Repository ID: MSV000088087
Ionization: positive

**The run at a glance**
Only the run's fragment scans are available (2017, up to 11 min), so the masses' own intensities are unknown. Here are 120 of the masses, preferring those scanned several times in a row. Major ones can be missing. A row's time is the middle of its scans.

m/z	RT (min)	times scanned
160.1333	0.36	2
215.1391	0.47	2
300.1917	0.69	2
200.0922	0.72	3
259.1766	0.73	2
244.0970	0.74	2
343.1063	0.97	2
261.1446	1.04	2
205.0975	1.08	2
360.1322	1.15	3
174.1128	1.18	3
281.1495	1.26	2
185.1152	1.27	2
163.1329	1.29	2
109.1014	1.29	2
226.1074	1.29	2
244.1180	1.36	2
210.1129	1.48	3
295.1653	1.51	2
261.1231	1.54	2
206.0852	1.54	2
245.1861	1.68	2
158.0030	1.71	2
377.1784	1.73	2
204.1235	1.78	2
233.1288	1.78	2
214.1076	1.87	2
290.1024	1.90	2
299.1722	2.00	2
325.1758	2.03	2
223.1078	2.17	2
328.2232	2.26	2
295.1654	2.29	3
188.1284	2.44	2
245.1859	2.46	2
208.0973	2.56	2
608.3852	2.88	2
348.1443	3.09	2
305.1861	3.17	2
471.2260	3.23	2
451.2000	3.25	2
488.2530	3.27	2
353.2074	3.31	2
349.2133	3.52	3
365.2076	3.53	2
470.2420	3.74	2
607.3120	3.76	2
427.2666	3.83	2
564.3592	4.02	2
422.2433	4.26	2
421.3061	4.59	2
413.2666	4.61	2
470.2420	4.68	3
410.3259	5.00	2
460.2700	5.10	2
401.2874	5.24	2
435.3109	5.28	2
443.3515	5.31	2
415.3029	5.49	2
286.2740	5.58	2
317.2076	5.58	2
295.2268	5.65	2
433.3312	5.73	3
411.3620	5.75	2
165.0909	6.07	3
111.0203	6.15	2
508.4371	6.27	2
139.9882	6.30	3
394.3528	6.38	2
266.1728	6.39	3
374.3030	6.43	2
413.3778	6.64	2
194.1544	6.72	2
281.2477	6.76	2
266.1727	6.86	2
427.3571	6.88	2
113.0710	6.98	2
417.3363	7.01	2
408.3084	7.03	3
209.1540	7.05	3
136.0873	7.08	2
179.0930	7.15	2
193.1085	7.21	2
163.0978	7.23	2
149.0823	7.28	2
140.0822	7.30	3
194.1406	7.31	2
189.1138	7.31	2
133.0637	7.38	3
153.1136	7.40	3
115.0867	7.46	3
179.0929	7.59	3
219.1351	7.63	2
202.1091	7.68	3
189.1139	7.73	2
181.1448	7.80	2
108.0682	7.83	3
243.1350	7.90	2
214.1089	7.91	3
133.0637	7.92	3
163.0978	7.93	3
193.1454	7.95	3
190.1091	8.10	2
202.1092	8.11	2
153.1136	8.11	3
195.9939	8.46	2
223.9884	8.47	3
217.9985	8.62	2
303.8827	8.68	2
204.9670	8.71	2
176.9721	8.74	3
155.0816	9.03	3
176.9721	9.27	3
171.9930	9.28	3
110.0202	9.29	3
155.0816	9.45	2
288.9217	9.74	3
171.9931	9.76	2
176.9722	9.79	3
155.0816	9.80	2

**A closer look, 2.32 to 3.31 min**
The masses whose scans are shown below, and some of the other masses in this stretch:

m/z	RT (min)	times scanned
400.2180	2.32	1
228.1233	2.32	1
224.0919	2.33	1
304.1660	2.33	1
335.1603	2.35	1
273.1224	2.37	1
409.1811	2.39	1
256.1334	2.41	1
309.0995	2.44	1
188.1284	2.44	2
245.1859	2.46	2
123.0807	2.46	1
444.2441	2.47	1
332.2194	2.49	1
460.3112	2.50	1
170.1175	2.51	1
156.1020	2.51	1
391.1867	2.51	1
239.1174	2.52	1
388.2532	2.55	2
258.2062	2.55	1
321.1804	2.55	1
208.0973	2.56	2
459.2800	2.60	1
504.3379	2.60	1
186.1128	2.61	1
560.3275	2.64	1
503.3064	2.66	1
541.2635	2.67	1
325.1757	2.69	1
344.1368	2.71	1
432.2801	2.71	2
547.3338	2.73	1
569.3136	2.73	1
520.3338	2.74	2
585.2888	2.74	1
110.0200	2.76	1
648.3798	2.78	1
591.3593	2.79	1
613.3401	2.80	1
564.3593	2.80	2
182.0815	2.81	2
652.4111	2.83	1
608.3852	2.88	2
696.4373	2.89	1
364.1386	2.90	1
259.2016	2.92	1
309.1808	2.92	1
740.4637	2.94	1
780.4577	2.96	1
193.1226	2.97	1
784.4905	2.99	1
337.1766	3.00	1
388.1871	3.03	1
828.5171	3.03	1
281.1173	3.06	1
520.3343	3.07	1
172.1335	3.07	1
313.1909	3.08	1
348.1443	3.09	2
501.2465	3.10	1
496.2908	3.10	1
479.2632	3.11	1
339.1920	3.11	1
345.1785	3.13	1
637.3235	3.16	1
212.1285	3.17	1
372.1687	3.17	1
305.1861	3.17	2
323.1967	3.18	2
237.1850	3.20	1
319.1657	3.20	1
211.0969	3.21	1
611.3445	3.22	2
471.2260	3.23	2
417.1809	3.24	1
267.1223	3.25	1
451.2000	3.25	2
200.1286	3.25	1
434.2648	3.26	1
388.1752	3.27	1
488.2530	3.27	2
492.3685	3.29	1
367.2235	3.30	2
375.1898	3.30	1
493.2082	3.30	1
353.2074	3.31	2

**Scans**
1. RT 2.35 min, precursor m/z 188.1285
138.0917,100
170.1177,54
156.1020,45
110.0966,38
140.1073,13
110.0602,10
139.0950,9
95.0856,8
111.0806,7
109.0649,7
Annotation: Ion C9H18NO3+, likely [M+H]+ of C9H17NO3; structure open.
Peaks:
170.1177 = C9H16NO2+ loss of H2O
156.1020 = C8H14NO2+ loss of CH4O
140.1073 = C8H14NO+ loss of CH4O2
138.0917 = C8H12NO+
111.0806 = C7H11O+ loss of C2H7NO2
110.0966 = C7H12N+ loss of C2H6O3
110.0602 = C6H8NO+
109.0649 = C7H9O+
95.0856 = C7H11+ loss of C2H7NO3

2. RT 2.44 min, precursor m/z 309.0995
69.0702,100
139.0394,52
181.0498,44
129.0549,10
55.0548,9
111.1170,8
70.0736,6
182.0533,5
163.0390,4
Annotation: Fragments with one fitting formula: 139.0394 C7H7O3+, 129.0549 C6H9O3+, 111.1170 C8H15+, 69.0702 C5H9+, 55.0548 C4H7+.

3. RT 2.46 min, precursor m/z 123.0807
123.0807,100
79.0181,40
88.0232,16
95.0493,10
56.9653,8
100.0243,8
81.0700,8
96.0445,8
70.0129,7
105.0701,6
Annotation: The ion is C8H11O+. Possibly formed in the source.
Peaks:
123.0807 = C8H11O+ precursor
105.0701 = C8H9+ loss of H2O
95.0493 = C6H7O+ loss of C2H4
81.0700 = C6H9+ loss of C2H2O
79.0181 = C5H3O+ loss of C3H8

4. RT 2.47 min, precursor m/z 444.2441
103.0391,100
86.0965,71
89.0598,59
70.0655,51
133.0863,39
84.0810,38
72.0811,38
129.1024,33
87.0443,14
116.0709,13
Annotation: The ion is C18H38NO11+. Likely class: Carboxylic acids and derivatives.
Peaks:
133.0863 = C6H13O3+
103.0391 = C4H7O3+
89.0598 = C4H9O2+
87.0443 = C4H7O2+

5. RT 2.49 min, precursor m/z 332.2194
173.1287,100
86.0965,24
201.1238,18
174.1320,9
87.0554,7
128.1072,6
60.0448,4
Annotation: Ion C15H30N3O5+, likely [M+H]+ of C15H29N3O5; structure open. Likely class: Carboxylic acids and derivatives.
Structure candidates for C15H29N3O5 [M+H]+, most likely first:
Ser-Ile-Ile, CCC(C)C(NC(=O)C(NC(=O)C(N)CO)C(C)CC)C(=O)O: 0.16
Ser-Ile-Leu, CCC(C)C(NC(=O)C(N)CO)C(=O)NC(CC(C)C)C(=O)O: 0.10
Ser-Leu-Leu, CC(C)CC(NC(=O)C(CC(C)C)NC(=O)C(N)CO)C(=O)O: 0.04
Ser-Leu-Ile, CCC(C)C(NC(=O)C(CC(C)C)NC(=O)C(N)CO)C(=O)O: 0.04
none of these: 0.66
Peaks:
201.1238 = C9H17N2O3+ loss of C6H13NO2
173.1287 = C8H17N2O2+ loss of C7H13NO3
128.1072 = C7H14NO+
87.0554 = C3H7N2O+
86.0965 = C5H12N+
60.0448 = C2H6NO+

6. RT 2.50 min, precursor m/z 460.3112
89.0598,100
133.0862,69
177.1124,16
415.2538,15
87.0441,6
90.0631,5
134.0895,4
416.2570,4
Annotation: Tentatively PEG-10EO, CCOCCOCCOCCOCCOCCOCCOCCOCCOCCO (C20H42O10, [M+NH4]+). Likely class: Organooxygen compounds.
Structure candidates for C20H42O10 [M+NH4]+, most likely first:
PEG-10EO, CCOCCOCCOCCOCCOCCOCCOCCOCCOCCO: 0.55
none of these: 0.45
Peaks:
415.2538 = C18H39O10+ loss of C2H7N
177.1124 = C8H17O4+
133.0862 = C6H13O3+
89.0598 = C4H9O2+
87.0441 = C4H7O2+

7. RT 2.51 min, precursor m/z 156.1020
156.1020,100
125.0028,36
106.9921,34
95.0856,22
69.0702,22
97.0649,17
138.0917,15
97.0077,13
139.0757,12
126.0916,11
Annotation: Ion C8H14NO2+, likely [M+H]+ of C8H13NO2; structure open.
Peaks:
156.1020 = C8H14NO2+ precursor
139.0757 = C8H11O2+ loss of NH3
138.0917 = C8H12NO+ loss of H2O
126.0916 = C7H12NO+ loss of CH2O
97.0649 = C6H9O+ loss of C2H5NO
95.0856 = C7H11+ loss of CH3NO2
69.0702 = C5H9+ loss of C3H5NO2

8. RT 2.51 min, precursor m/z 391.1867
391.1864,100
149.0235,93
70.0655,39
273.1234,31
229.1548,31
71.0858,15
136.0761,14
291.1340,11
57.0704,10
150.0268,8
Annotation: Candidate ion formulas, none certain: C20H27N2O6+ 0.73. The first would be C20H26N2O6 as [M+H]+. Assuming C20H27N2O6+: peaks explained: 291.1340 C15H19N2O4+, 273.1234 C15H17N2O3+, 229.1548 C11H21N2O3+, 149.0235 C8H5O3+, 136.0761 C8H10NO+, 71.0858 C5H11+, 70.0655 C4H8N+, 57.0704 C4H9+.

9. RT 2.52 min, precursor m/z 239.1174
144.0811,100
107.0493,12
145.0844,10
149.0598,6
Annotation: Best ion formula, uncertain: C15H15N2O+.
Structure candidates for C15H14N2O [M+H]+, most likely first:
O=c1ccccn1CCc1c[nH]c2ccccc12 (in silico): 0.11
1-[2-(1H-indol-3-yl)ethyl]pyrrole-2-carbaldehyde, O=Cc1cccn1CCc1c[nH]c2ccccc12: 0.05
none of these: 0.84
Peaks:
144.0811 = C10H10N+ loss of C5H5NO
107.0493 = C7H7O+ loss of C8H8N2

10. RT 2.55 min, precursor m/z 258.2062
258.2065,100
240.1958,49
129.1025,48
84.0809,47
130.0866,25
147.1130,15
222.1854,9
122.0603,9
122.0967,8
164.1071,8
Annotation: Best ion formula, uncertain: C14H28NO3+.
Peaks:
258.2065 = C14H28NO3+ precursor
240.1958 = C14H26NO2+ loss of H2O
222.1854 = C14H24NO+ loss of 2 H2O
130.0866 = C6H12NO2+ loss of C8H16O
122.0967 = C8H12N+
122.0603 = C7H8NO+
84.0809 = C5H10N+ loss of C9H18O3

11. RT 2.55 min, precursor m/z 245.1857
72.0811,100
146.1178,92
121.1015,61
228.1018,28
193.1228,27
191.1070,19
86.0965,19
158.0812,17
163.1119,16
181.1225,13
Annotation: Ion C12H25N2O3+, likely [M+H]+ of C12H24N2O3; structure open. Likely class: Carboxylic acids and derivatives. This scan alone may not settle the call.
Structure candidates for C12H24N2O3 [M+H]+, most likely first:
COC(=O)C(CC(C)C)NC(=O)C(N)C(C)C: 0.14
none of these: 0.86
Peaks:
181.1225 = C11H17O2+
163.1119 = C11H15O+
158.0812 = C7H12NO3+ loss of C5H13N
146.1178 = C7H16NO2+ loss of C5H9NO
121.1015 = C9H13+
86.0965 = C5H12N+ loss of C7H13NO3
72.0811 = C4H10N+ loss of C8H15NO3

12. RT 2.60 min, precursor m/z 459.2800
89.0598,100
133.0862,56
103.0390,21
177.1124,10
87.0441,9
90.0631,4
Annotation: [M+H]+ of C20H42O11, probably decaethylene glycol, OCCOCCOCCOCCOCCOCCOCCOCCOCCOCCO. Likely class: Organooxygen compounds.
Structure candidates for C20H42O11 [M+H]+, most likely first:
decaethylene glycol, OCCOCCOCCOCCOCCOCCOCCOCCOCCOCCO: 0.90
none of these: 0.10
Peaks:
177.1124 = C8H17O4+ (piece *CCOCCOCCOCCO)
133.0862 = C6H13O3+ (piece *CCOCCOCCO)
103.0390 = C4H7O3+
89.0598 = C4H9O2+ (piece *CCOCCO)
87.0441 = C4H7O2+

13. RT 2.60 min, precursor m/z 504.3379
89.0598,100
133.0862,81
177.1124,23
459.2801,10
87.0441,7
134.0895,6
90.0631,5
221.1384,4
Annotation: Tentatively CCOCCOCCOCCOCCOCCOCCOCCOCCOCCOCCO (C22H46O11, [M+NH4]+). Likely class: Organooxygen compounds.
Structure candidates for C22H46O11 [M+NH4]+, most likely first:
CCOCCOCCOCCOCCOCCOCCOCCOCCOCCOCCO: 0.64
OCCOCCOCCOCCOCCCCOCCOCCOCCOCCOCCO: 0.03
none of these: 0.33
Peaks:
459.2801 = C20H43O11+ loss of C2H7N
221.1384 = C10H21O5+
177.1124 = C8H17O4+
133.0862 = C6H13O3+
89.0598 = C4H9O2+
87.0441 = C4H7O2+

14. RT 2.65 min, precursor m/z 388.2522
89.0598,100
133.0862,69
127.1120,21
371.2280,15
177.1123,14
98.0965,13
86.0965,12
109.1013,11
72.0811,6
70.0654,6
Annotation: Fragments with one fitting formula: 133.0862 C6H13O3+, 127.1120 C8H15O+, 109.1013 C8H13+, 98.0965 C6H12N+, 89.0598 C4H9O2+, 86.0965 C5H12N+, 72.0811 C4H10N+, 70.0654 C4H8N+. Possible markers: 133.0862 (polyethylene glycol unit), 89.0598 (polyethylene glycol unit). Candidate ion formulas, none certain: C20H38NO4S+ 0.45.

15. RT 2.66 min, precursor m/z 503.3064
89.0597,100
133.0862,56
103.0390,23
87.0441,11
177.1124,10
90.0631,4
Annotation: C22H46O12, seen as [M+H]+. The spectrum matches undecaethylene glycol, O(CCO)CCOCCOCCOCCOCCOCCOCCOCCOCCOCCO (MSI level 2). Compound class: Organic oxygen compounds > Organooxygen compounds.
Peaks:
177.1124 = C8H17O4+ (piece *CCOCCOCCOCCO)
133.0862 = C6H13O3+ (piece *CCOCCOCCO)
89.0597 = C4H9O2+ (piece *CCOCCO)
87.0441 = C4H7O2+

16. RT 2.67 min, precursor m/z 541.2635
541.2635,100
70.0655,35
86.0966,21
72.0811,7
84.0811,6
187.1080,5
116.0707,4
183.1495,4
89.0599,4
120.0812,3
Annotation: Comes out with scan 15, and the two masses fit one molecule, C22H46O12, as [M+H]+ there and [M+K]+ here. Without that clue: Fragments with one fitting formula: 120.0812 C8H10N+, 116.0707 C5H10NO2+, 89.0599 C4H9O2+, 86.0966 C5H12N+, 84.0811 C5H10N+, 72.0811 C4H10N+, 70.0655 C4H8N+. Possible markers: 86.0966 (leucine or isoleucine immonium), 84.0811 (lysine or pipecolate immonium), 70.0655 (proline immonium).

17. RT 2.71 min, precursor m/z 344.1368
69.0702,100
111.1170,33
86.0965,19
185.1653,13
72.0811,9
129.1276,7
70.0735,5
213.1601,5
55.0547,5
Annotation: Fragments with one fitting formula: 129.1276 C8H17O+, 111.1170 C8H15+, 86.0965 C5H12N+, 72.0811 C4H10N+, 69.0702 C5H9+. Possible markers: 86.0965 (leucine or isoleucine immonium). Candidate ion formulas, none certain: C12H26NO8S+ 0.14.

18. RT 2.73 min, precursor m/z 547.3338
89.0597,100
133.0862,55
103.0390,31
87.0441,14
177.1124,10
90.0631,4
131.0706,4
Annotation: [M+H]+ of C24H50O13, probably dodecaethylene glycol, OCCOCCOCCOCCOCCOCCOCCOCCOCCOCCOCCOCCO. Likely class: Organooxygen compounds.
Structure candidates for C24H50O13 [M+H]+, most likely first:
dodecaethylene glycol, OCCOCCOCCOCCOCCOCCOCCOCCOCCOCCOCCOCCO: 0.82
none of these: 0.18
Peaks:
177.1124 = C8H17O4+ (piece *CCOCCOCCOCCO)
133.0862 = C6H13O3+ (piece *CCOCCOCCO)
131.0706 = C6H11O3+
103.0390 = C4H7O3+
89.0597 = C4H9O2+ (piece *CCOCCO)
87.0441 = C4H7O2+

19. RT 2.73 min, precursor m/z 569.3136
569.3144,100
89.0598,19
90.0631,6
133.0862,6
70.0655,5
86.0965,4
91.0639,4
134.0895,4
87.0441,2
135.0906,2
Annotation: Comes out with scan 18, and together they fit one molecule, C24H50O13, as [M+H]+ there and [M+Na]+ here. Going by this scan only: Fragments with one fitting formula: 133.0862 C6H13O3+, 89.0598 C4H9O2+, 87.0441 C4H7O2+, 86.0965 C5H12N+, 70.0655 C4H8N+. Possible markers: 133.0862 (polyethylene glycol unit), 89.0598 (polyethylene glycol unit), 86.0965 (leucine or isoleucine immonium).

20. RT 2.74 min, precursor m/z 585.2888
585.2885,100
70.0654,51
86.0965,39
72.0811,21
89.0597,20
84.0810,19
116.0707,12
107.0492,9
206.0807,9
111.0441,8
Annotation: Comes out with scan 18, and the two masses fit one molecule, C24H50O13, as [M+H]+ there and [M+K]+ here. From this scan alone: Fragments with one fitting formula: 116.0707 C5H10NO2+, 111.0441 C6H7O2+, 107.0492 C7H7O+, 89.0597 C4H9O2+, 86.0965 C5H12N+, 84.0810 C5H10N+, 72.0811 C4H10N+, 70.0654 C4H8N+. Possible markers: 89.0597 (polyethylene glycol unit), 86.0965 (leucine or isoleucine immonium), 84.0810 (lysine or pipecolate immonium).

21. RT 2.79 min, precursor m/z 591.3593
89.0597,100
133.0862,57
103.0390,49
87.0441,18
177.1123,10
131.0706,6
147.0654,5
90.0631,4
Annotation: C26H54O14, [M+H]+: HO-PEG13-OH or an isomer (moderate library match). C(COCCOCCOCCOCCOCCOCCOCCOCCO)OCCOCCOCCOCCO.
Peaks:
177.1123 = C8H17O4+
133.0862 = C6H13O3+
131.0706 = C6H11O3+
89.0597 = C4H9O2+
87.0441 = C4H7O2+

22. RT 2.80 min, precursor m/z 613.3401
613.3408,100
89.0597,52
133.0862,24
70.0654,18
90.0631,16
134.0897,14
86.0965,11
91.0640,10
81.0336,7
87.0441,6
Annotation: Comes out with scan 21, and together they fit one molecule, C26H54O14, as [M+H]+ there and [M+Na]+ here. From this scan alone: Fragments with one fitting formula: 133.0862 C6H13O3+, 89.0597 C4H9O2+, 87.0441 C4H7O2+, 86.0965 C5H12N+, 81.0336 C5H5O+, 70.0654 C4H8N+. Possible markers: 133.0862 (polyethylene glycol unit), 89.0597 (polyethylene glycol unit), 86.0965 (leucine or isoleucine immonium).

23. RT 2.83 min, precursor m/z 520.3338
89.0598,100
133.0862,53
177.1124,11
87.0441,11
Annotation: Elutes with scan 15, and the two masses fit one molecule, C22H46O12, as [M+H]+ there and [M+NH4]+ here. [M+NH4]+ of undecaethylene glycol (C22H46O12); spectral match. O(CCOCCOCCOCCO)CCOCCOCCOCCOCCOCCOCCO Stereochemistry is not determined. Class: Organic oxygen compounds > Organooxygen compounds.
Peaks:
177.1124 = C8H17O4+ (piece *CCOCCOCCOCCO)
133.0862 = C6H13O3+ (piece *CCOCCOCCO)
89.0598 = C4H9O2+ (piece *CCOCCO)
87.0441 = C4H7O2+

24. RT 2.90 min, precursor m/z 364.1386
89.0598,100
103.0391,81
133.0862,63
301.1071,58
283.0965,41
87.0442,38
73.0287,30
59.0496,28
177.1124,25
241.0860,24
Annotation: Ion C18H22NO7+, likely [M+NH4]+ of C18H18O7; structure open. This scan alone may not settle the call.
Peaks:
301.1071 = C17H17O5+ loss of CH5NO2
283.0965 = C17H15O4+
241.0860 = C15H13O3+ loss of C3H9NO4
177.1124 = C8H17O4+ loss of C10H5NO3
133.0862 = C6H13O3+
103.0391 = C4H7O3+
89.0598 = C4H9O2+
87.0442 = C4H7O2+
73.0287 = C3H5O2+
59.0496 = C3H7O+

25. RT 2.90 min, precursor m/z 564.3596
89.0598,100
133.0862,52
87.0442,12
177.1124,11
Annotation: Elutes with scan 18, and the two masses fit one molecule, C24H50O13, as [M+H]+ there and [M+NH4]+ here. Level 3: C24H50O13 | [M+NH4]+ | dodecaethylene glycol or isomer | OCCOCCOCCOCCOCCOCCOCCOCCOCCOCCOCCOCCO. Belongs to Organic oxygen compounds > Organooxygen compounds.
Peaks:
177.1124 = C8H17O4+
133.0862 = C6H13O3+
89.0598 = C4H9O2+
87.0442 = C4H7O2+

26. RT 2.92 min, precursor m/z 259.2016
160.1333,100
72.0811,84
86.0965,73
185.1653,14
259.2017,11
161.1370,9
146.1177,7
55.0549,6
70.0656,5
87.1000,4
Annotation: Ion C13H27N2O3+, likely [M+H]+ of C13H26N2O3; structure open. Likely class: Carboxylic acids and derivatives.
Structure candidates for C13H26N2O3 [M+H]+, most likely first:
CCOC(=O)C(NC(=O)C(N)C(C)C)C(C)CC (in silico): 0.13
none of these: 0.87
Peaks:
259.2017 = C13H27N2O3+ precursor
185.1653 = C10H21N2O+ loss of C3H6O2
160.1333 = C8H18NO2+ loss of C5H9NO
146.1177 = C7H16NO2+ loss of C6H11NO
86.0965 = C5H12N+ loss of C8H15NO3
72.0811 = C4H10N+ loss of C9H17NO3
70.0656 = C4H8N+ loss of C9H19NO3
55.0549 = C4H7+

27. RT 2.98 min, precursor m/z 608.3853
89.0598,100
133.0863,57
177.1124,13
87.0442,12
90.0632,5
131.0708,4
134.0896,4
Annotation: C26H54O14, [M+NH4]+: HO-PEG13-OH or an isomer (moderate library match). C(COCCOCCOCCOCCOCCOCCOCCO)OCCOCCOCCOCCOCCO.
Peaks:
177.1124 = C8H17O4+
133.0863 = C6H13O3+
89.0598 = C4H9O2+
87.0442 = C4H7O2+

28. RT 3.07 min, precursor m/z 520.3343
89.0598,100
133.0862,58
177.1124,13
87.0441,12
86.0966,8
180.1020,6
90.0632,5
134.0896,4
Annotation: The ion is C22H50NO12+. Likely class: Organooxygen compounds.
Peaks:
180.1020 = C10H14NO2+
177.1124 = C8H17O4+
133.0862 = C6H13O3+
89.0598 = C4H9O2+
87.0441 = C4H7O2+

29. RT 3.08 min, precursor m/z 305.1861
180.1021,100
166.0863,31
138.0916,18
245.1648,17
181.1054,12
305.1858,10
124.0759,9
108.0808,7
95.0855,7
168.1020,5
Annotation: The ion is C17H25N2O3+.
Peaks:
305.1858 = C17H25N2O3+ precursor
245.1648 = C15H21N2O+ loss of C2H4O2
180.1021 = C10H14NO2+ loss of C7H11NO
168.1020 = C9H14NO2+ loss of C8H11NO
166.0863 = C9H12NO2+ loss of C8H13NO
138.0916 = C8H12NO+ loss of C9H13NO2
124.0759 = C7H10NO+ loss of C10H15NO2
108.0808 = C7H10N+ loss of C10H15NO3
95.0855 = C7H11+

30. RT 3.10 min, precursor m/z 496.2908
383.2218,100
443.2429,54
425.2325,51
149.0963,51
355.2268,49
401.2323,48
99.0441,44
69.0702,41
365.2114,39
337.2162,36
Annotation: Ion C26H42NO8+, likely [M+NH4]+ of C26H38O8; structure open.
Structure candidates for C26H38O8 [M+NH4]+, most likely first:
C=C1CC2C(C)(CCC(=O)O)C(C(C)(C)O)CCC2(C)C2C(=O)OC(C)(C(=O)OC)C(=O)C12C: 0.11
C=C1CC2C(C)(CCC(=O)O)C(C(C)(C)O)CCC2(C)C2(C(=O)OC)C(=O)C(C)(O)C(=O)C12C: 0.06
none of these: 0.83
Peaks:
443.2429 = C26H35O6+ loss of 2 H2O + NH3
425.2325 = C26H33O5+
401.2323 = C24H33O5+
383.2218 = C24H31O4+
365.2114 = C24H29O3+
355.2268 = C23H31O3+
337.2162 = C23H29O2+
149.0963 = C10H13O+
99.0441 = C5H7O2+
69.0702 = C5H9+

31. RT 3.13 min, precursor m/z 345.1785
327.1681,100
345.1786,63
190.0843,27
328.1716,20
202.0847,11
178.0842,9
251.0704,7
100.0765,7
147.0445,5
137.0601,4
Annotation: Best ion formula, uncertain: C17H26N2NaO4+. This scan alone may not settle the call.
Peaks:
345.1786 = C17H26N2NaO4+ precursor
327.1681 = C17H24N2NaO3+ loss of H2O
202.0847 = C10H13NNaO2+ loss of C7H13NO2
190.0843 = C9H13NNaO2+ loss of C8H13NO2
178.0842 = C8H13NNaO2+ loss of C9H13NO2
147.0445 = C9H7O2+ loss of C8H19N2NaO2
137.0601 = C8H9O2+
100.0765 = C5H10NO+

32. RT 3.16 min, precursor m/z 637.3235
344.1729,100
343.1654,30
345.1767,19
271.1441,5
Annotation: Ion C34H45N4O8+, likely [2M+H]+ of C17H22N2O4; structure open. This ion alone may not settle the call.
Peaks:
344.1729 = C19H24N2O4+•
343.1654 = C19H23N2O4+
271.1441 = C16H19N2O2+

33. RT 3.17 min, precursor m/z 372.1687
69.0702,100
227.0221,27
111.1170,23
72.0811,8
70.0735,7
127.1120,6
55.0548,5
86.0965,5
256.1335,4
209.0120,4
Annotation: Fragments with one fitting formula: 127.1120 C8H15O+, 111.1170 C8H15+, 72.0811 C4H10N+, 69.0702 C5H9+, 55.0548 C4H7+. Candidate ion formulas, none certain: C14H30NO8S+ 0.23.

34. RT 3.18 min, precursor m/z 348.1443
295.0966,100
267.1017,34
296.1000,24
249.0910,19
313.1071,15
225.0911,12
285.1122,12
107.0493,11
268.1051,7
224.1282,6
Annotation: Ion C18H22NO6+, likely [M+NH4]+ of C18H18O6; structure open.
Structure candidates for C18H18O6 [M+NH4]+, most likely first:
O=C(O)CCc1ccc(O)c(-c2cc(CCC(=O)O)ccc2O)c1: 0.09
2,2-bis(3-hydroxyphenyl)hexanedioic acid, O=C(O)CCCC(C(=O)O)(c1cccc(O)c1)c1cccc(O)c1: 0.04
O=C(O)CCc1cccc(O)c1-c1c(O)cccc1CCC(=O)O (in silico): 0.03
none of these: 0.84
Peaks:
313.1071 = C18H17O5+ loss of H2O + NH3
295.0966 = C18H15O4+ loss of 2 H2O + NH3
285.1122 = C17H17O4+ loss of CH5NO2
267.1017 = C17H15O3+
249.0910 = C17H13O2+
225.0911 = C15H13O2+ loss of C3H9NO4
224.1282 = C12H18NO3+ loss of C6H4O3
107.0493 = C7H7O+

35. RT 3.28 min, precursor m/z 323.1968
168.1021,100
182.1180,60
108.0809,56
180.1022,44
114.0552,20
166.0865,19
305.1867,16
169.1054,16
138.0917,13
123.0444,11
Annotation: Best ion formula, uncertain: C17H27N2O4+.
Peaks:
305.1867 = C17H25N2O3+ loss of H2O
182.1180 = C10H16NO2+ loss of C7H11NO2
180.1022 = C10H14NO2+ loss of C7H13NO2
168.1021 = C9H14NO2+ loss of C8H13NO2
166.0865 = C9H12NO2+ loss of C8H15NO2
138.0917 = C8H12NO+ loss of C9H15NO3
123.0444 = C7H7O2+
114.0552 = C5H8NO2+
108.0809 = C7H10N+

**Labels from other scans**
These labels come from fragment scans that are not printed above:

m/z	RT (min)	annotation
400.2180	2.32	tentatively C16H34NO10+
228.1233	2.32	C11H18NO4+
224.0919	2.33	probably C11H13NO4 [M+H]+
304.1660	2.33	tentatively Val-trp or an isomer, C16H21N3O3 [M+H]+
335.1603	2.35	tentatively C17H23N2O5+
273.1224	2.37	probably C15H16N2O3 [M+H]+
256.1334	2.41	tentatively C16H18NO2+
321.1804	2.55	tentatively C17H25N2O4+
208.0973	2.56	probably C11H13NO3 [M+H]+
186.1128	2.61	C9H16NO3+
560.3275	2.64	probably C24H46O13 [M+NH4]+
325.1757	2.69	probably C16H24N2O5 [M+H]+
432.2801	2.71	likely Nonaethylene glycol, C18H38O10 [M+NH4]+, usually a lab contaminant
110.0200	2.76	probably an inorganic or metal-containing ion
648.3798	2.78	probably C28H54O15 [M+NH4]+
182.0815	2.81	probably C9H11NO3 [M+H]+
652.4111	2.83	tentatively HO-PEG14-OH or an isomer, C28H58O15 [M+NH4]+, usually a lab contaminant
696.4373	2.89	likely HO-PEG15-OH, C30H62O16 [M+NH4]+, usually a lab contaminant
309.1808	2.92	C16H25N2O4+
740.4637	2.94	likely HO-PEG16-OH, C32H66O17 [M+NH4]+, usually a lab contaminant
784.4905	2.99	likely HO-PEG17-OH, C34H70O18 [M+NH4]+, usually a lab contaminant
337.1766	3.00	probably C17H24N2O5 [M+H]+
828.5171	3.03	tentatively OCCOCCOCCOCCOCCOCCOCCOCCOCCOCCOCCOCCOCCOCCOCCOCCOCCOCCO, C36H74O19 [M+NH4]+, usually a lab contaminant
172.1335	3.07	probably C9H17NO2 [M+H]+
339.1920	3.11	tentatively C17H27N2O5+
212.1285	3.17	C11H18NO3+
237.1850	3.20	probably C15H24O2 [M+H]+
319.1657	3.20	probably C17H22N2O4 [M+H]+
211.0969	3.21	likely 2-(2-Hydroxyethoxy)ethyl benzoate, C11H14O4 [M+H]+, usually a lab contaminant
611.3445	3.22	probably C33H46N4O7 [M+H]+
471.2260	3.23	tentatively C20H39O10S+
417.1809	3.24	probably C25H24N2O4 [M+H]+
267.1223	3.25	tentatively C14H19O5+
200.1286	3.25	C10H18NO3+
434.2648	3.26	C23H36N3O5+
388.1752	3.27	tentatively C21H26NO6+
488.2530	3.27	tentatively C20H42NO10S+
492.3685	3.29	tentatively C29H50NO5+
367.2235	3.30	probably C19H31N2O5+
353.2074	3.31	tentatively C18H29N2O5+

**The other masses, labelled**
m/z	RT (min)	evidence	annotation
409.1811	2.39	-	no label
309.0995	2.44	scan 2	no label
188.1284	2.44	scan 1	probably C9H17NO3 [M+H]+
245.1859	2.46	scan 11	probably C12H24N2O3 [M+H]+
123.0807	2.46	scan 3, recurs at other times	C8H11O+ (perhaps background, or a peak's tail)
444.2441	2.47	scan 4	C18H38NO11+
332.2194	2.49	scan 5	probably C15H29N3O5 [M+H]+
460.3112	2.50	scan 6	tentatively PEG-10EO, C20H42O10 [M+NH4]+, usually a lab contaminant
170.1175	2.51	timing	probably [M+H-H2O]+ of the molecule that gives 188.1284 (C9H17NO3)
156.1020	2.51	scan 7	probably C8H13NO2 [M+H]+
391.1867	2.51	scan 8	no label
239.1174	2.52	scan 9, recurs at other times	tentatively C15H15N2O+ (perhaps background, or a peak's tail)
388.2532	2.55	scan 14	no label
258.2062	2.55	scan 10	tentatively C14H28NO3+
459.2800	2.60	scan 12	likely decaethylene glycol, C20H42O11 [M+H]+, usually a lab contaminant
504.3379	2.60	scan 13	tentatively CCOCCOCCOCCOCCOCCOCCOCCOCCOCCOCCO, C22H46O11 [M+NH4]+, usually a lab contaminant
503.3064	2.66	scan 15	putatively undecaethylene glycol, C22H46O12 [M+H]+, usually a lab contaminant
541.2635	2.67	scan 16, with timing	probably [M+K]+ of the molecule that gives 503.3064 (putatively undecaethylene glycol), usually a lab contaminant
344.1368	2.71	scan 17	no label
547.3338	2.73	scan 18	likely dodecaethylene glycol, C24H50O13 [M+H]+, usually a lab contaminant
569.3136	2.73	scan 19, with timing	probably [M+Na]+ of the molecule that gives 547.3338 (likely dodecaethylene glycol), usually a lab contaminant
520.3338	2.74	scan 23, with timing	probably [M+NH4]+ of the molecule that gives 503.3064 (putatively undecaethylene glycol), usually a lab contaminant
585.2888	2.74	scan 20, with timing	probably [M+K]+ of the molecule that gives 547.3338 (likely dodecaethylene glycol), usually a lab contaminant
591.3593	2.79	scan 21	tentatively HO-PEG13-OH or an isomer, C26H54O14 [M+H]+, usually a lab contaminant
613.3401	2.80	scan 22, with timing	probably [M+Na]+ of the molecule that gives 591.3593 (tentatively HO-PEG13-OH or an isomer), usually a lab contaminant
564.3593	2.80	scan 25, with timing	probably [M+NH4]+ of the molecule that gives 547.3338 (likely dodecaethylene glycol), usually a lab contaminant
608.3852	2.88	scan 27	tentatively HO-PEG13-OH or an isomer, C26H54O14 [M+NH4]+, usually a lab contaminant
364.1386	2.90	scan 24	probably C18H18O7 [M+NH4]+
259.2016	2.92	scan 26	probably C13H26N2O3 [M+H]+
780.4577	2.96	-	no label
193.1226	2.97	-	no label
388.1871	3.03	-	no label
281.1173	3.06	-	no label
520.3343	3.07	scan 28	C22H50NO12+, in a PEG-type series, so probably a contaminant
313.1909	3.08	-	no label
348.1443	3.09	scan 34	probably C18H18O6 [M+NH4]+
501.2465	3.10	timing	probably [M+Na]+ of the molecule that gives 496.2908 (C26H38O8)
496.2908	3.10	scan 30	probably C26H38O8 [M+NH4]+
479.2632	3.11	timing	probably [M+H]+ of the molecule that gives 496.2908 (C26H38O8)
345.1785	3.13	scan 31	tentatively C17H26N2NaO4+
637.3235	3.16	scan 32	probably C17H22N2O4 [2M+H]+
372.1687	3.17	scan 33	no label
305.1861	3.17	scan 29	C17H25N2O3+
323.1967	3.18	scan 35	tentatively C17H27N2O4+
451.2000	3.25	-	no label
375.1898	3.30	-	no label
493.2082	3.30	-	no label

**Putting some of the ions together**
- At 2.44 min, 2 masses probably come from one molecule, C9H17NO3: 188.1284 [M+H]+ and 170.1175 [M+H-H2O]+.
- At 2.66 min, 3 masses probably come from one molecule, putatively undecaethylene glycol (C22H46O12), usually a lab contaminant: 503.3064 [M+H]+, 520.3338 [M+NH4]+ and 541.2635 [M+K]+.
- At 2.73 min, 4 masses probably come from one molecule, likely dodecaethylene glycol (C24H50O13), usually a lab contaminant: 547.3338 [M+H]+, 569.3136 [M+Na]+, 564.3593 [M+NH4]+ and 585.2888 [M+K]+.
- At 2.79 min, 2 masses probably come from one molecule, tentatively HO-PEG13-OH or an isomer (C26H54O14), usually a lab contaminant: 591.3593 [M+H]+ and 613.3401 [M+Na]+.
- At 3.10 min, 3 masses probably come from one molecule, C26H38O8: 496.2908 [M+NH4]+, 479.2632 [M+H]+ and 501.2465 [M+Na]+.